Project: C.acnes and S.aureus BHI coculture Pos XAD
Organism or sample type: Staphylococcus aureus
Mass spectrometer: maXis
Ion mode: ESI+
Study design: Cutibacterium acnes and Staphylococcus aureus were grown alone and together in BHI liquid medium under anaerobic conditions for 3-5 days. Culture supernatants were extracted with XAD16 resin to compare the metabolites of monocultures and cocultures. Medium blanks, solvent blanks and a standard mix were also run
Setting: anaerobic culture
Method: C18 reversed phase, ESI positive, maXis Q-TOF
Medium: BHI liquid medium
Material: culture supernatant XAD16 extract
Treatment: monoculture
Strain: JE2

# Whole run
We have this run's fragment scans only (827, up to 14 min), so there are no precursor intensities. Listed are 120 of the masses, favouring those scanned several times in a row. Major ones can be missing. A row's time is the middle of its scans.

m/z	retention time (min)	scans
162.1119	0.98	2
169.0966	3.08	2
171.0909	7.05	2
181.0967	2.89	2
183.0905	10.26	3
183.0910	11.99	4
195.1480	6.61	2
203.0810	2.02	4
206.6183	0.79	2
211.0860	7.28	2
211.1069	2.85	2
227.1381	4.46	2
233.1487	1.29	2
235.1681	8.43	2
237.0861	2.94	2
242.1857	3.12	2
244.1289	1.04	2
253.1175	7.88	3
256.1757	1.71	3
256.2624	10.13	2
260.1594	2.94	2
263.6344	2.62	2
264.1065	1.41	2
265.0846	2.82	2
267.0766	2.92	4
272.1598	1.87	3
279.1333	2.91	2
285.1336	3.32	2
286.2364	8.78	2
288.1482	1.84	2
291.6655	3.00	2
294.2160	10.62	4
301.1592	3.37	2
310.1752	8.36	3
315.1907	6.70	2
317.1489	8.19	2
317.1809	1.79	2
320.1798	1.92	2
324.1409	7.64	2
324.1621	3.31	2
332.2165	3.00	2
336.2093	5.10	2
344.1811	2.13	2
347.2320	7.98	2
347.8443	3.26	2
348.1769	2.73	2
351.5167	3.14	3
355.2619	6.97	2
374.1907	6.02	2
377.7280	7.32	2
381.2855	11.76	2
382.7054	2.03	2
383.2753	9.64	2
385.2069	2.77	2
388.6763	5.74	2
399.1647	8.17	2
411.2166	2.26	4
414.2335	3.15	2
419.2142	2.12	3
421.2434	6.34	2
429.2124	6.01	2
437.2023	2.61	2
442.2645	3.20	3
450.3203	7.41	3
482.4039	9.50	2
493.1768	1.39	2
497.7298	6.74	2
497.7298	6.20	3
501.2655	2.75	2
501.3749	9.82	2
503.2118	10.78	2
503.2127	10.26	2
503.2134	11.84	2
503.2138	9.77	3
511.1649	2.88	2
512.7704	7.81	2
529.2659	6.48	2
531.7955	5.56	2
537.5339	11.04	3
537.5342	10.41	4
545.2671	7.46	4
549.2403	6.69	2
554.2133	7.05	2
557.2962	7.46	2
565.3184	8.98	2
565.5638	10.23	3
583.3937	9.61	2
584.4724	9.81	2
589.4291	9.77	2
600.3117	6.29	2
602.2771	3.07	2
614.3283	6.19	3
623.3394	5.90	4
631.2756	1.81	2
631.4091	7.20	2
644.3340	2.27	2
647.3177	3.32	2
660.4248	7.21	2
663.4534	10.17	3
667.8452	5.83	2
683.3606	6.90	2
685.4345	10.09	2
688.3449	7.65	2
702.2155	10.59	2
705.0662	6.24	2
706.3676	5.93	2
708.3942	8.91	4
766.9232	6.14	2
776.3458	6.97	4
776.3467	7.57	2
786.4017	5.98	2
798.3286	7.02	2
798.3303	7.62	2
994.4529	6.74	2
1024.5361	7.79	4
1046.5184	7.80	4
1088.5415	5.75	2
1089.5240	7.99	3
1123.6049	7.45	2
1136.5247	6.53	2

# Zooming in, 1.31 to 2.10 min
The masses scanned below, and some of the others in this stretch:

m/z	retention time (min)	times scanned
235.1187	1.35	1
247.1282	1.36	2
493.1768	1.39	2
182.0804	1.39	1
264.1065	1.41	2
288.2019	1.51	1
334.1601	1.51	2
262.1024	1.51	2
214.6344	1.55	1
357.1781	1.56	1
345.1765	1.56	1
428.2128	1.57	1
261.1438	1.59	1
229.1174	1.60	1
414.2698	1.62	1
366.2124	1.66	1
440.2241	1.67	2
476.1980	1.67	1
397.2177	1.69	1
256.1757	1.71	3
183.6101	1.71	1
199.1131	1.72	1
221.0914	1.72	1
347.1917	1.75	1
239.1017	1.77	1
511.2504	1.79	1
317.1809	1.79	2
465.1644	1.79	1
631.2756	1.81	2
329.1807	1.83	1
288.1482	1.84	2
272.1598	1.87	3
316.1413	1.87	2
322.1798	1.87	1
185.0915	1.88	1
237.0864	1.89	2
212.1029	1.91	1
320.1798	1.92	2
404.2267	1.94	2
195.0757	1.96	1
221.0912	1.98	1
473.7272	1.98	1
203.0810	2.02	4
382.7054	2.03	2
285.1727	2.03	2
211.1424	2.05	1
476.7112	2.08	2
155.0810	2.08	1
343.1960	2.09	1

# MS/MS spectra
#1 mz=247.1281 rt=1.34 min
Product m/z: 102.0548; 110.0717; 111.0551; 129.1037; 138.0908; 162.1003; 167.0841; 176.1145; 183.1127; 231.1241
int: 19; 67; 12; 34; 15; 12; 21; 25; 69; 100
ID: C10H19N2O5+; most likely C10H18N2O5 as [M+H]+. No structure assigned. Confidence 0.72. Class: Carboxylic acids and derivatives.
Possible structures for C10H18N2O5 [M+H]+ (probability):
  H-glu-val-oh, CC(C)C(NC(=O)C(N)CCC(=O)O)C(=O)O: 0.19
  other: 0.81
Peak formulas, by exact mass:
  m/z 183.1127 C9H15N2O2+ (loss of CH2O2 + H2O)
  m/z 138.0908 C8H12NO+
  m/z 111.0551 C5H7N2O+
  m/z 102.0548 C4H8NO2+

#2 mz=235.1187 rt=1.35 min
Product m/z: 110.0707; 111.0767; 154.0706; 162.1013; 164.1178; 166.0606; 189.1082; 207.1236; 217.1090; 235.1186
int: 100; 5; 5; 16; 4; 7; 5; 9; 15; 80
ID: C11H14N4O2, seen as [M+H]+; assigned to Cyclo(his-pro), O=C1C(Cc2cnc[nH]2)N=C(O)C2CCCN12. This scan alone may not settle the call. Confidence 0.92.
Possible structures for C11H14N4O2 [M+H]+ (probability):
  Cyclo(his-pro), O=C1C(Cc2cnc[nH]2)N=C(O)C2CCCN12: 0.92
  other: 0.08
Peak formulas, by exact mass:
  m/z 235.1186 C11H15N4O2+ precursor
  m/z 207.1236 C10H15N4O+ (loss of CO)
  m/z 166.0606 C7H8N3O2+ (loss of C4H7N)
  m/z 164.1178 C9H14N3+ (loss of C2HNO2)
  m/z 162.1013 C9H12N3+ (loss of C2H3NO2)
  m/z 110.0707 C5H8N3+ histidine immonium

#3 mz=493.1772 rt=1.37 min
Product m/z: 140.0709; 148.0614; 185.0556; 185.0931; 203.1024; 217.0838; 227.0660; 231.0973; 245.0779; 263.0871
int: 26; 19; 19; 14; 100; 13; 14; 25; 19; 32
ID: C18H29N4O12+; most likely C18H28N4O12 as [M+H]+. No structure assigned. Confidence 0.91.
Possible structures for C18H28N4O12 [M+H]+ (probability):
  CC(O)C(N)C(=O)NC(CCC(=O)O)C(=O)NC(CC(=O)O)C(=O)NC(CCC(=O)O)C(=O)O (in silico): 0.12
  other: 0.88
Peak formulas, by exact mass:
  m/z 263.0871 C9H15N2O7+
  m/z 245.0779 C12H11N3O3+•
  m/z 231.0973 C9H15N2O5+
  m/z 227.0660 C9H11N2O5+
  m/z 203.1024 C8H15N2O4+
  m/z 185.0931 C11H11N3+•
  m/z 185.0556 C7H9N2O4+
  m/z 140.0709 C7H10NO2+

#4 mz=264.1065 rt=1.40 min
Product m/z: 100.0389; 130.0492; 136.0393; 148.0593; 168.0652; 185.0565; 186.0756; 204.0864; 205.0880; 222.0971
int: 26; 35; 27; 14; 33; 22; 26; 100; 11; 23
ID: Ion formula probably C10H18NO7+. Confidence 0.78.
Peak formulas, by exact mass:
  m/z 222.0971 C8H16NO6+ (loss of C2H2O)
  m/z 204.0864 C8H14NO5+ (loss of C2H4O2)
  m/z 186.0756 C8H12NO4+ (loss of C2H6O3)
  m/z 168.0652 C8H10NO3+
  m/z 148.0593 C5H10NO4+
  m/z 136.0393 C7H6NO2+
  m/z 130.0492 C5H8NO3+
  m/z 100.0389 C4H6NO2+

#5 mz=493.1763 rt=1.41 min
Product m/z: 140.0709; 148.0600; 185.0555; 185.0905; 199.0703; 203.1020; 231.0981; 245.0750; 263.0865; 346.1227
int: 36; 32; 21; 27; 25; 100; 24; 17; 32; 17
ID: C18H29N4O12+; most likely C18H28N4O12 as [M+H]+. No structure assigned. Confidence 0.89.
Possible structures for C18H28N4O12 [M+H]+ (probability):
  CC(O)C(N)C(=O)NC(CCC(=O)O)C(=O)NC(CC(=O)O)C(=O)NC(CCC(=O)O)C(=O)O (in silico): 0.12
  other: 0.88
Peak formulas, by exact mass:
  m/z 346.1227 C13H20N3O8+
  m/z 263.0865 C9H15N2O7+
  m/z 245.0750 C9H13N2O6+
  m/z 231.0981 C9H15N2O5+
  m/z 203.1020 C8H15N2O4+
  m/z 199.0703 C8H11N2O4+
  m/z 185.0905 C8H13N2O3+
  m/z 185.0555 C7H9N2O4+
  m/z 148.0600 C5H10NO4+
  m/z 140.0709 C7H10NO2+

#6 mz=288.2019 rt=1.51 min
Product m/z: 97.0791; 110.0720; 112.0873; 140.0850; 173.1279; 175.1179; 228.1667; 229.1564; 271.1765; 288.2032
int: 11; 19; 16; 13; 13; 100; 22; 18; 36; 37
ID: Ion formula probably C12H26N5O3+. Confidence 0.78.
Possible structures for C12H25N5O3 [M+H]+ (probability):
  NCCCCCC(=O)NC(CCCN=C(N)N)C(=O)O: 0.15
  Arginylleucine, CC(C)CC(NC(=O)C(N)CCCNC(=N)N)C(=O)O: 0.07
  other: 0.78
Peak formulas, by exact mass:
  m/z 288.2032 C12H26N5O3+ precursor
  m/z 271.1765 C12H23N4O3+ (loss of NH3)
  m/z 175.1179 C6H15N4O2+
  m/z 173.1279 C8H17N2O2+
  m/z 112.0873 C5H10N3+

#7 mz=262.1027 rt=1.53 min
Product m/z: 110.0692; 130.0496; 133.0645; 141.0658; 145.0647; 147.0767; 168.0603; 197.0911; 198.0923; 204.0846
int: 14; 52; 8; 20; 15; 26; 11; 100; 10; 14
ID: C9H16N3O6+; most likely C9H15N3O6 as [M+H]+. No structure assigned.

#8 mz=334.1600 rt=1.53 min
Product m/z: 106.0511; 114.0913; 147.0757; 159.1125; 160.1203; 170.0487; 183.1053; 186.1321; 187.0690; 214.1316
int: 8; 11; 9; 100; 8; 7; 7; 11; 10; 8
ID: Ion formula probably C13H24N3O7+. Confidence 0.57.
Peak formulas, by exact mass:
  m/z 159.1125 C7H15N2O2+
  m/z 147.0757 C5H11N2O3+
  m/z 114.0913 C6H12NO+

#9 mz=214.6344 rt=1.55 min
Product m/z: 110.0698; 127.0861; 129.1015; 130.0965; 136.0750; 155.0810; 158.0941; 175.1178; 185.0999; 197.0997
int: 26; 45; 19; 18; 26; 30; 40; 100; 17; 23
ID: Unknown.

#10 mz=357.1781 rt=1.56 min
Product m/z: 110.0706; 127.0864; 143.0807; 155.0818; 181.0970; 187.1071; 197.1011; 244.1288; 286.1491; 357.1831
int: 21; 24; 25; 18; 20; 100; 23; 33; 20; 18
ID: Small ions: 143.0807 C6H11N2O2+, 127.0864 C6H11N2O+.

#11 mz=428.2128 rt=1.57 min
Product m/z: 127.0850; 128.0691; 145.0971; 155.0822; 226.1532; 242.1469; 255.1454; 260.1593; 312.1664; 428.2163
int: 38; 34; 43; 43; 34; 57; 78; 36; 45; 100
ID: Unknown.

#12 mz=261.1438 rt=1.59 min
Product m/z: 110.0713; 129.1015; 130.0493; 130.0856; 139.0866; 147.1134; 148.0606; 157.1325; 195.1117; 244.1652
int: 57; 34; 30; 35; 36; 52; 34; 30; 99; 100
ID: Ion formula probably C11H21N2O5+. The call may need more than this one scan. Confidence 0.64.
Peak formulas, by exact mass:
  m/z 195.1117 C10H15N2O2+
  m/z 157.1325 C8H17N2O+
  m/z 148.0606 C5H10NO4+
  m/z 139.0866 C7H11N2O+
  m/z 130.0856 C6H12NO2+
  m/z 130.0493 C5H8NO3+
  m/z 129.1015 C6H13N2O+

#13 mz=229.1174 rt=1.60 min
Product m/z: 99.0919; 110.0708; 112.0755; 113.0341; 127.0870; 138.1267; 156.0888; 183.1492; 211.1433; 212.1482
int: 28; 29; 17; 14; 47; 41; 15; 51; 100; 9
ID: Ion formula probably C10H17N2O4+. Another ion of the same compound would help confirm this. Some main peaks are unassigned, so the spectrum may be mixed.

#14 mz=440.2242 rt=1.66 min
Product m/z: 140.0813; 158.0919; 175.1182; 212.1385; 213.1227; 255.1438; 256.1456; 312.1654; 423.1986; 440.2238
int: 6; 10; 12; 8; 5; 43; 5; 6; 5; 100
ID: C18H30N7O6+; most likely C18H29N7O6 as [M+H]+. No structure assigned. Confidence 0.99.
Possible structures for C18H29N7O6 [M+H]+ (probability):
  N=C(N)NCCCC(NC(=O)C1CCCN1C(=O)CNC(=O)C1CCC(=O)N1)C(=O)O (in silico): 0.16
  other: 0.84
Peak formulas, by exact mass:
  m/z 440.2238 C18H30N7O6+ precursor
  m/z 423.1986 C18H27N6O6+ (loss of NH3)
  m/z 312.1654 C13H22N5O4+
  m/z 255.1438 C11H19N4O3+
  m/z 213.1227 C10H17N2O3+
  m/z 212.1385 C10H18N3O2+
  m/z 175.1182 C6H15N4O2+
  m/z 158.0919 C6H12N3O2+
  m/z 140.0813 C6H10N3O+

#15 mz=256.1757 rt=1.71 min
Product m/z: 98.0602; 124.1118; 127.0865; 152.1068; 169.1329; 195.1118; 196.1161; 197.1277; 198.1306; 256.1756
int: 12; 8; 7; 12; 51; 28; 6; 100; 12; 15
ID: C11H22N5O2+; most likely C11H21N5O2 as [M+H]+. No structure assigned. Confidence 0.98. Class: Carboxylic acids and derivatives.
Possible structures for C11H21N5O2 [M+H]+ (probability):
  CC(C)C1NC(=O)C(CCCNC(=N)N)NC1=O (in silico): 0.17
  other: 0.83
Peak formulas, by exact mass:
  m/z 256.1756 C11H22N5O2+ precursor
  m/z 197.1277 C10H17N2O2+ (loss of CH5N3)
  m/z 195.1118 C10H15N2O2+ (loss of CH7N3)
  m/z 169.1329 C9H17N2O+ (loss of C2H5N3O)
  m/z 152.1068 C9H14NO+
  m/z 127.0865 C6H11N2O+
  m/z 124.1118 C8H14N+
  m/z 98.0602 C5H8NO+

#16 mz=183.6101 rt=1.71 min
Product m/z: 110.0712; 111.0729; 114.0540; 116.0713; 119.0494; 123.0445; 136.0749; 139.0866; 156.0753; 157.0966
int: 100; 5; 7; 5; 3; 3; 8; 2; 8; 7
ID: Not annotated.

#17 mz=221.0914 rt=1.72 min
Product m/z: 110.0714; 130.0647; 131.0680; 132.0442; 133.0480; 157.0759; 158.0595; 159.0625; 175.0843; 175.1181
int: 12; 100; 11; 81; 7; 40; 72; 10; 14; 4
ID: C11H13N2O3+; most likely C11H12N2O3 as [M+H]+. No structure assigned. Confidence 0.98. Class: Indoles and derivatives.
Possible structures for C11H12N2O3 [M+H]+ (probability):
  Oxindolylalanine, NC(CC1C(=O)Nc2ccccc21)C(=O)O: 0.27
  2-amino-3-(3-hydroxyindol-3-yl)propanoic acid, NC(CC1(O)C=Nc2ccccc21)C(=O)O: 0.05
  2-(3-amino-2-oxo-3,4-dihydro-1H-quinolin-4-yl)acetic acid, NC1C(=O)Nc2ccccc2C1CC(=O)O: 0.04
  NC1CC2(O)C(O)c3ccccc3N2C1=O (in silico): 0.03
  other: 0.61
Peak formulas, by exact mass:
  m/z 158.0595 C10H8NO+ (loss of CH5NO2)
  m/z 157.0759 C10H9N2+ (loss of CH2O2 + H2O)
  m/z 132.0442 C8H6NO+ (loss of C3H7NO2)
  m/z 130.0647 C9H8N+ (loss of C2H5NO3)

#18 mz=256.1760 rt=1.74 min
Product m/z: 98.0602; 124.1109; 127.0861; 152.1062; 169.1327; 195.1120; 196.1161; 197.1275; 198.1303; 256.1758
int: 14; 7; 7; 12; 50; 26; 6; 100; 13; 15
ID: C11H22N5O2+; most likely C11H21N5O2 as [M+H]+. No structure assigned. Confidence 0.98.
Possible structures for C11H21N5O2 [M+H]+ (probability):
  CC(C)C1NC(=O)C(CCCNC(=N)N)NC1=O (in silico): 0.17
  other: 0.83
Peak formulas, by exact mass:
  m/z 256.1758 C11H22N5O2+ precursor
  m/z 197.1275 C10H17N2O2+ (loss of CH5N3)
  m/z 195.1120 C10H15N2O2+ (loss of CH7N3)
  m/z 169.1327 C9H17N2O+ (loss of C2H5N3O)
  m/z 152.1062 C9H14NO+
  m/z 127.0861 C6H11N2O+
  m/z 124.1109 C8H14N+
  m/z 98.0602 C5H8NO+

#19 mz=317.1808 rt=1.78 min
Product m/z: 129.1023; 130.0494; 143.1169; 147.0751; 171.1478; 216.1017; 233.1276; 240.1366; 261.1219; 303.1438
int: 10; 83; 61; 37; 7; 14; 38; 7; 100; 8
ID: C13H25N4O5+; most likely C13H24N4O5 as [M+H]+. No structure assigned. Confidence 0.78.
Peak formulas, by exact mass:
  m/z 171.1478 C9H19N2O+
  m/z 147.0751 C5H11N2O3+
  m/z 143.1169 C7H15N2O+
  m/z 130.0494 C5H8NO3+
  m/z 129.1023 C6H13N2O+

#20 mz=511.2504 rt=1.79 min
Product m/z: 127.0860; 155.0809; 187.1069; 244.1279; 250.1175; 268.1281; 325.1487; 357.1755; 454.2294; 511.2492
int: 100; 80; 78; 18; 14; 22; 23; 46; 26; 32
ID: [M+H]+ of C22H34N6O8; a weak lead is CC(NC(=O)C1CCCN1C(=O)CNC(=O)C1CC(O)CN1C(=O)C1CCCN1C(=O)CN)C(=O)O or something close to it. Confidence 0.57. Class: Polypeptides.
Peak formulas, by exact mass:
  m/z 511.2492 C22H35N6O8+ precursor
  m/z 454.2294 C20H32N5O7+ (loss of C2H3NO)
  m/z 357.1755 C15H25N4O6+
  m/z 325.1487 C14H21N4O5+
  m/z 268.1281 C12H18N3O4+
  m/z 250.1175 C12H16N3O3+
  m/z 244.1279 C10H18N3O4+
  m/z 187.1069 C8H15N2O3+
  m/z 155.0809 C7H11N2O2+
  m/z 127.0860 C6H11N2O+

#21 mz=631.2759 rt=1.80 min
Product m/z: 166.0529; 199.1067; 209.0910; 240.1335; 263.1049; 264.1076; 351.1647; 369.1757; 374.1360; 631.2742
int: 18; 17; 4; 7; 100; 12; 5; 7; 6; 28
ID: C26H43N6O10S+; most likely C26H42N6O10S as [M+H]+. No structure assigned. Confidence 0.93. Class: Polypeptides.
Possible structures for C26H42N6O10S [M+H]+ (probability):
  CS(=O)CCC(NC(=O)C1CCCN1C(=O)C(CCC(=O)O)NC(=O)C(CCCCN)NC(=O)C1CCC(=O)N1)C(=O)O (in silico): 0.23
  other: 0.77
Peak formulas, by exact mass:
  m/z 631.2742 C26H43N6O10S+ precursor
  m/z 240.1335 C11H18N3O3+
  m/z 209.0910 C10H13N2O3+
  m/z 199.1067 C9H15N2O3+
  m/z 166.0529 C5H12NO3S+

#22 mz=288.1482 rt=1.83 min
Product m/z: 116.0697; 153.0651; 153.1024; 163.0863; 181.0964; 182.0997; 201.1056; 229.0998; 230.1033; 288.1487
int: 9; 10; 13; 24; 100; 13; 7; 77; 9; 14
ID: C11H22N5O2S+; most likely C11H21N5O2S as [M+H]+. No structure assigned. Confidence 0.90.
Possible structures for C11H21N5O2S [M+H]+ (probability):
  CSCCC1NC(=O)C(CCCNC(=N)N)NC1=O (in silico): 0.20
  other: 0.80
Peak formulas, by exact mass:
  m/z 288.1487 C11H22N5O2S+ precursor
  m/z 229.0998 C10H17N2O2S+ (loss of CH5N3)
  m/z 201.1056 C9H17N2OS+ (loss of C2H5N3O)
  m/z 181.0964 C9H13N2O2+
  m/z 163.0863 C9H11N2O+
  m/z 153.1024 C8H13N2O+
  m/z 153.0651 C7H9N2O2+
  m/z 116.0697 C5H10NO2+

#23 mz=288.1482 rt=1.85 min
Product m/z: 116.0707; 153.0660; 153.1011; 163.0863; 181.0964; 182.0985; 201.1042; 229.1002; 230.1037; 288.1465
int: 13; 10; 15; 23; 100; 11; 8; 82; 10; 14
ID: C11H22N5O2S+; most likely C11H21N5O2S as [M+H]+. No structure assigned. Confidence 0.90.
Possible structures for C11H21N5O2S [M+H]+ (probability):
  CSCCC1NC(=O)C(CCCNC(=N)N)NC1=O (in silico): 0.20
  other: 0.80
Peak formulas, by exact mass:
  m/z 288.1465 C11H22N5O2S+ precursor
  m/z 229.1002 C10H17N2O2S+ (loss of CH5N3)
  m/z 201.1042 C9H17N2OS+ (loss of C2H5N3O)
  m/z 181.0964 C9H13N2O2+
  m/z 163.0863 C9H11N2O+
  m/z 153.1011 C8H13N2O+
  m/z 153.0660 C7H9N2O2+
  m/z 116.0707 C5H10NO2+

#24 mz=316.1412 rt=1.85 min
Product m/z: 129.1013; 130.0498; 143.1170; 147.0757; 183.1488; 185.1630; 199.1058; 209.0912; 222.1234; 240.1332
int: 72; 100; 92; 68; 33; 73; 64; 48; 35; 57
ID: Small ions: 147.0757 C5H11N2O3+, 130.0498 C5H8NO3+. Candidate ion formulas, none certain: C13H23N3O4P+ 0.14.

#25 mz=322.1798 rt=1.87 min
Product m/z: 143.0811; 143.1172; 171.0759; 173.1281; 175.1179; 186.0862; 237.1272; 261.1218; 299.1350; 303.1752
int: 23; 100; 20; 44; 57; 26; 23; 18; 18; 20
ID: Not annotated.

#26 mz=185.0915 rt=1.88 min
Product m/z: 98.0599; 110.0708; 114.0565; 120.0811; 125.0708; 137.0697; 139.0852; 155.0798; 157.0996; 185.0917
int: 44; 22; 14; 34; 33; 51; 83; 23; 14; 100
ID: C8H13N2O3+; most likely C8H12N2O3 as [M+H]+. No structure assigned. This scan alone may not settle the call. Confidence 0.88.
Peak formulas, by exact mass:
  m/z 185.0917 C8H13N2O3+ precursor
  m/z 139.0852 C7H11N2O+ (loss of CH2O2)
  m/z 137.0697 C7H9N2O+ (loss of CH4O2)
  m/z 125.0708 C6H9N2O+ (loss of C2H4O2)
  m/z 98.0599 C5H8NO+ (loss of C3H5NO2)

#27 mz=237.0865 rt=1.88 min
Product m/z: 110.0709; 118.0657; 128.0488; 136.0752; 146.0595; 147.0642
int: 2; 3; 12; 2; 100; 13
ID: C11H13N2O4+; most likely C11H12N2O4 as [M+H]+. No structure assigned. Confidence 0.74.
Possible structures for C11H12N2O4 [M+H]+ (probability):
  3-(3-hydroxy-2-oxo-2,3-dihydro-1H-indol-3-yl)-alanine, NC(CC1(O)C(=O)Nc2ccccc21)C(=O)O: 0.22
  Formylkynurenine, NC(CC(=O)c1ccccc1NC=O)C(=O)O: 0.11
  other: 0.67
Peak formulas, by exact mass:
  m/z 146.0595 C9H8NO+ (loss of C2H5NO3)
  m/z 128.0488 C9H6N+

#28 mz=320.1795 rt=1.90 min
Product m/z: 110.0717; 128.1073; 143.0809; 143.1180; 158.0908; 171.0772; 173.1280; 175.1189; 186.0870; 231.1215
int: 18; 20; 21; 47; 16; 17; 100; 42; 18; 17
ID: Small ions: 143.1180 C7H15N2O+, 143.0809 C6H11N2O2+, 128.1073 C7H14NO+.

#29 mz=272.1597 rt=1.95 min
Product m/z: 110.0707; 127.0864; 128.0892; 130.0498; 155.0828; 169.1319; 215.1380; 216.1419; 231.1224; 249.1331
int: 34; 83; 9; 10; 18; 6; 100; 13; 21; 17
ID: C12H22N3O4+; most likely C12H21N3O4 as [M+H]+. No structure assigned. Confidence 0.87.
Possible structures for C12H21N3O4 [M+H]+ (probability):
  Gly-Pro-Val, CC(C)C(NC(=O)C1CCCN1C(=O)CN)C(=O)O: 0.29
  other: 0.71
Peak formulas, by exact mass:
  m/z 215.1380 C10H19N2O3+ (loss of C2H3NO)
  m/z 169.1319 C9H17N2O+
  m/z 130.0498 C5H8NO3+
  m/z 127.0864 C6H11N2O+
  m/z 110.0707 C5H8N3+

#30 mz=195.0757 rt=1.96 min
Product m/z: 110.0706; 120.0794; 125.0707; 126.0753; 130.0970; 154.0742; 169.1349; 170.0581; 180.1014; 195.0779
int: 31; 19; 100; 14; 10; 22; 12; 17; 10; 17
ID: C9H11N2O3+; most likely C9H10N2O3 as [M+H]+. No structure assigned. This scan alone may not settle the call. Confidence 0.78.
Peak formulas, by exact mass:
  m/z 195.0779 C9H11N2O3+ precursor
  m/z 125.0707 C6H9N2O+ (loss of C3H2O2)
  m/z 120.0794 C8H10N+ (loss of CHNO3)

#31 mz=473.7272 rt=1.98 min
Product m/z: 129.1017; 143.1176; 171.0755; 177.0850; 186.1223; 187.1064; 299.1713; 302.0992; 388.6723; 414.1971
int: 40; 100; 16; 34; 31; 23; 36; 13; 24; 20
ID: Small ions: 171.0755 C7H11N2O3+, 143.1176 C7H15N2O+.

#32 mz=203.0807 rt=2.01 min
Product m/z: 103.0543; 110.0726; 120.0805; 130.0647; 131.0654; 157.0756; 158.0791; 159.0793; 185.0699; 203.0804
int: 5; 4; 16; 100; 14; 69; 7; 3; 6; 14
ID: C11H11N2O2+; most likely C11H10N2O2 as [M+H]+. No structure assigned. Confidence 0.88.
Possible structures for C11H10N2O2 [M+H]+ (probability):
  Imino-tryptophan, N=C(Cc1c[nH]c2ccccc12)C(=O)O: 0.09
  2-(1H-1,4-benzodiazepin-3-yl)acetic acid, O=C(O)CC1=CNc2ccccc2C=N1: 0.03
  other: 0.88
Peak formulas, by exact mass:
  m/z 203.0804 C11H11N2O2+ precursor
  m/z 185.0699 C11H9N2O+ (loss of H2O)
  m/z 157.0756 C10H9N2+ (loss of CH2O2)
  m/z 130.0647 C9H8N+ (loss of C2H3NO2)
  m/z 120.0805 C8H10N+ (loss of C3HNO2)
  m/z 103.0543 C8H7+

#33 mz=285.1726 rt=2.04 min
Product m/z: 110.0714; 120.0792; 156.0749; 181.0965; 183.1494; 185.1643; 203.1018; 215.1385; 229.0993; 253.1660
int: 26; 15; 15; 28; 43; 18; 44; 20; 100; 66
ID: No confident match or formula.

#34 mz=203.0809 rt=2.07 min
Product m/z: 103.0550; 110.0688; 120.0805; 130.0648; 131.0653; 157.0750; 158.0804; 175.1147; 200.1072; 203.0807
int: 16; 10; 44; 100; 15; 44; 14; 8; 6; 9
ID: Ion formula C11H11N2O2+; adduct and structure open. Another ion of the same compound would help confirm this. Confidence 0.95.
Peak formulas, by exact mass:
  m/z 203.0807 C11H11N2O2+ precursor
  m/z 157.0750 C10H9N2+ (loss of CH2O2)
  m/z 130.0648 C9H8N+ (loss of C2H3NO2)
  m/z 120.0805 C8H10N+ (loss of C3HNO2)

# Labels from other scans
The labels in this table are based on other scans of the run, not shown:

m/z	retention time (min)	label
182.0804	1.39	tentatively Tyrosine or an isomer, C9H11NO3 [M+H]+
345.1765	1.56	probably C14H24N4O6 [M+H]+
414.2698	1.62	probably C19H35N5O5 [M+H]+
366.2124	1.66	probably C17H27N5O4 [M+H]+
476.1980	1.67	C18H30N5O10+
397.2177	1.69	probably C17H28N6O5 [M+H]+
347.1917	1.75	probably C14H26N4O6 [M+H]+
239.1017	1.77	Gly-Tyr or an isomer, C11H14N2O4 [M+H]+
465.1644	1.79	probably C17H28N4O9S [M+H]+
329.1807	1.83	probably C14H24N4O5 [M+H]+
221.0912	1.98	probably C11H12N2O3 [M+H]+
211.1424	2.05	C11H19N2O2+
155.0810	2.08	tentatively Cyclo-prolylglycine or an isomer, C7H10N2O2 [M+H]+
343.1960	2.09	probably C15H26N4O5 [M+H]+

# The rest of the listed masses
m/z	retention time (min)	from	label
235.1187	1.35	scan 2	likely Cyclo(his-pro), C11H14N4O2 [M+H]+
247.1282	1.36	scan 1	probably C10H18N2O5 [M+H]+
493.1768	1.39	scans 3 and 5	probably C18H28N4O12 [M+H]+
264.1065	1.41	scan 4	tentatively C10H18NO7+
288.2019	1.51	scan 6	tentatively C12H26N5O3+
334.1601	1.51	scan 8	tentatively C13H24N3O7+
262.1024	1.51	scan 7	probably C9H15N3O6 [M+H]+
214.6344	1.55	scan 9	unknown
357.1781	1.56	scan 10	unknown
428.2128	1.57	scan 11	unknown
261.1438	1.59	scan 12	tentatively C11H21N2O5+
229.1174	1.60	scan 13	tentatively C10H17N2O4+ (the spectrum may be mixed)
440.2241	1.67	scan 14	probably C18H29N7O6 [M+H]+
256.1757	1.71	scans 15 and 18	probably C11H21N5O2 [M+H]+
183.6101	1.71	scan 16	unknown
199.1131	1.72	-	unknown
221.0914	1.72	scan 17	probably C11H12N2O3 [M+H]+
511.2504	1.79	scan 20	tentatively CC(NC(=O)C1CCCN1C(=O)CNC(=O)C1CC(O)CN1C(=O)C1CCCN1C(=O)CN)C(=O)O or an isomer, C22H34N6O8 [M+H]+
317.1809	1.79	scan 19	probably C13H24N4O5 [M+H]+
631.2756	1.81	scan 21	probably C26H42N6O10S [M+H]+
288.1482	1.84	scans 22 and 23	probably C11H21N5O2S [M+H]+
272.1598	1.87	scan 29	probably C12H21N3O4 [M+H]+
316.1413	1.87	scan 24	unknown
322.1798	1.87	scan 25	unknown
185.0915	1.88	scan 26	probably C8H12N2O3 [M+H]+
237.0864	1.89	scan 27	probably C11H12N2O4 [M+H]+
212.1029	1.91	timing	probably [M+NH4]+ of the molecule that gives 195.0757 (C9H10N2O3)
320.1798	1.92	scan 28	unknown
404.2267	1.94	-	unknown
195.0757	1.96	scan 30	probably C9H10N2O3 [M+H]+
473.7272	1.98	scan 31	unknown
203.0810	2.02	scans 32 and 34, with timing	probably [M+H-H2O]+ of the molecule that gives 221.0912 (C11H12N2O3)
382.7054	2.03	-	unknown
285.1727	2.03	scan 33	unknown
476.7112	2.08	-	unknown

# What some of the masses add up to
- At 1.96 min, 2 masses probably come from one molecule, C9H10N2O3: 195.0757 [M+H]+ and 212.1029 [M+NH4]+.
- At 1.98 min, 2 masses probably come from one molecule, C11H12N2O3: 221.0912 [M+H]+ and 203.0810 [M+H-H2O]+.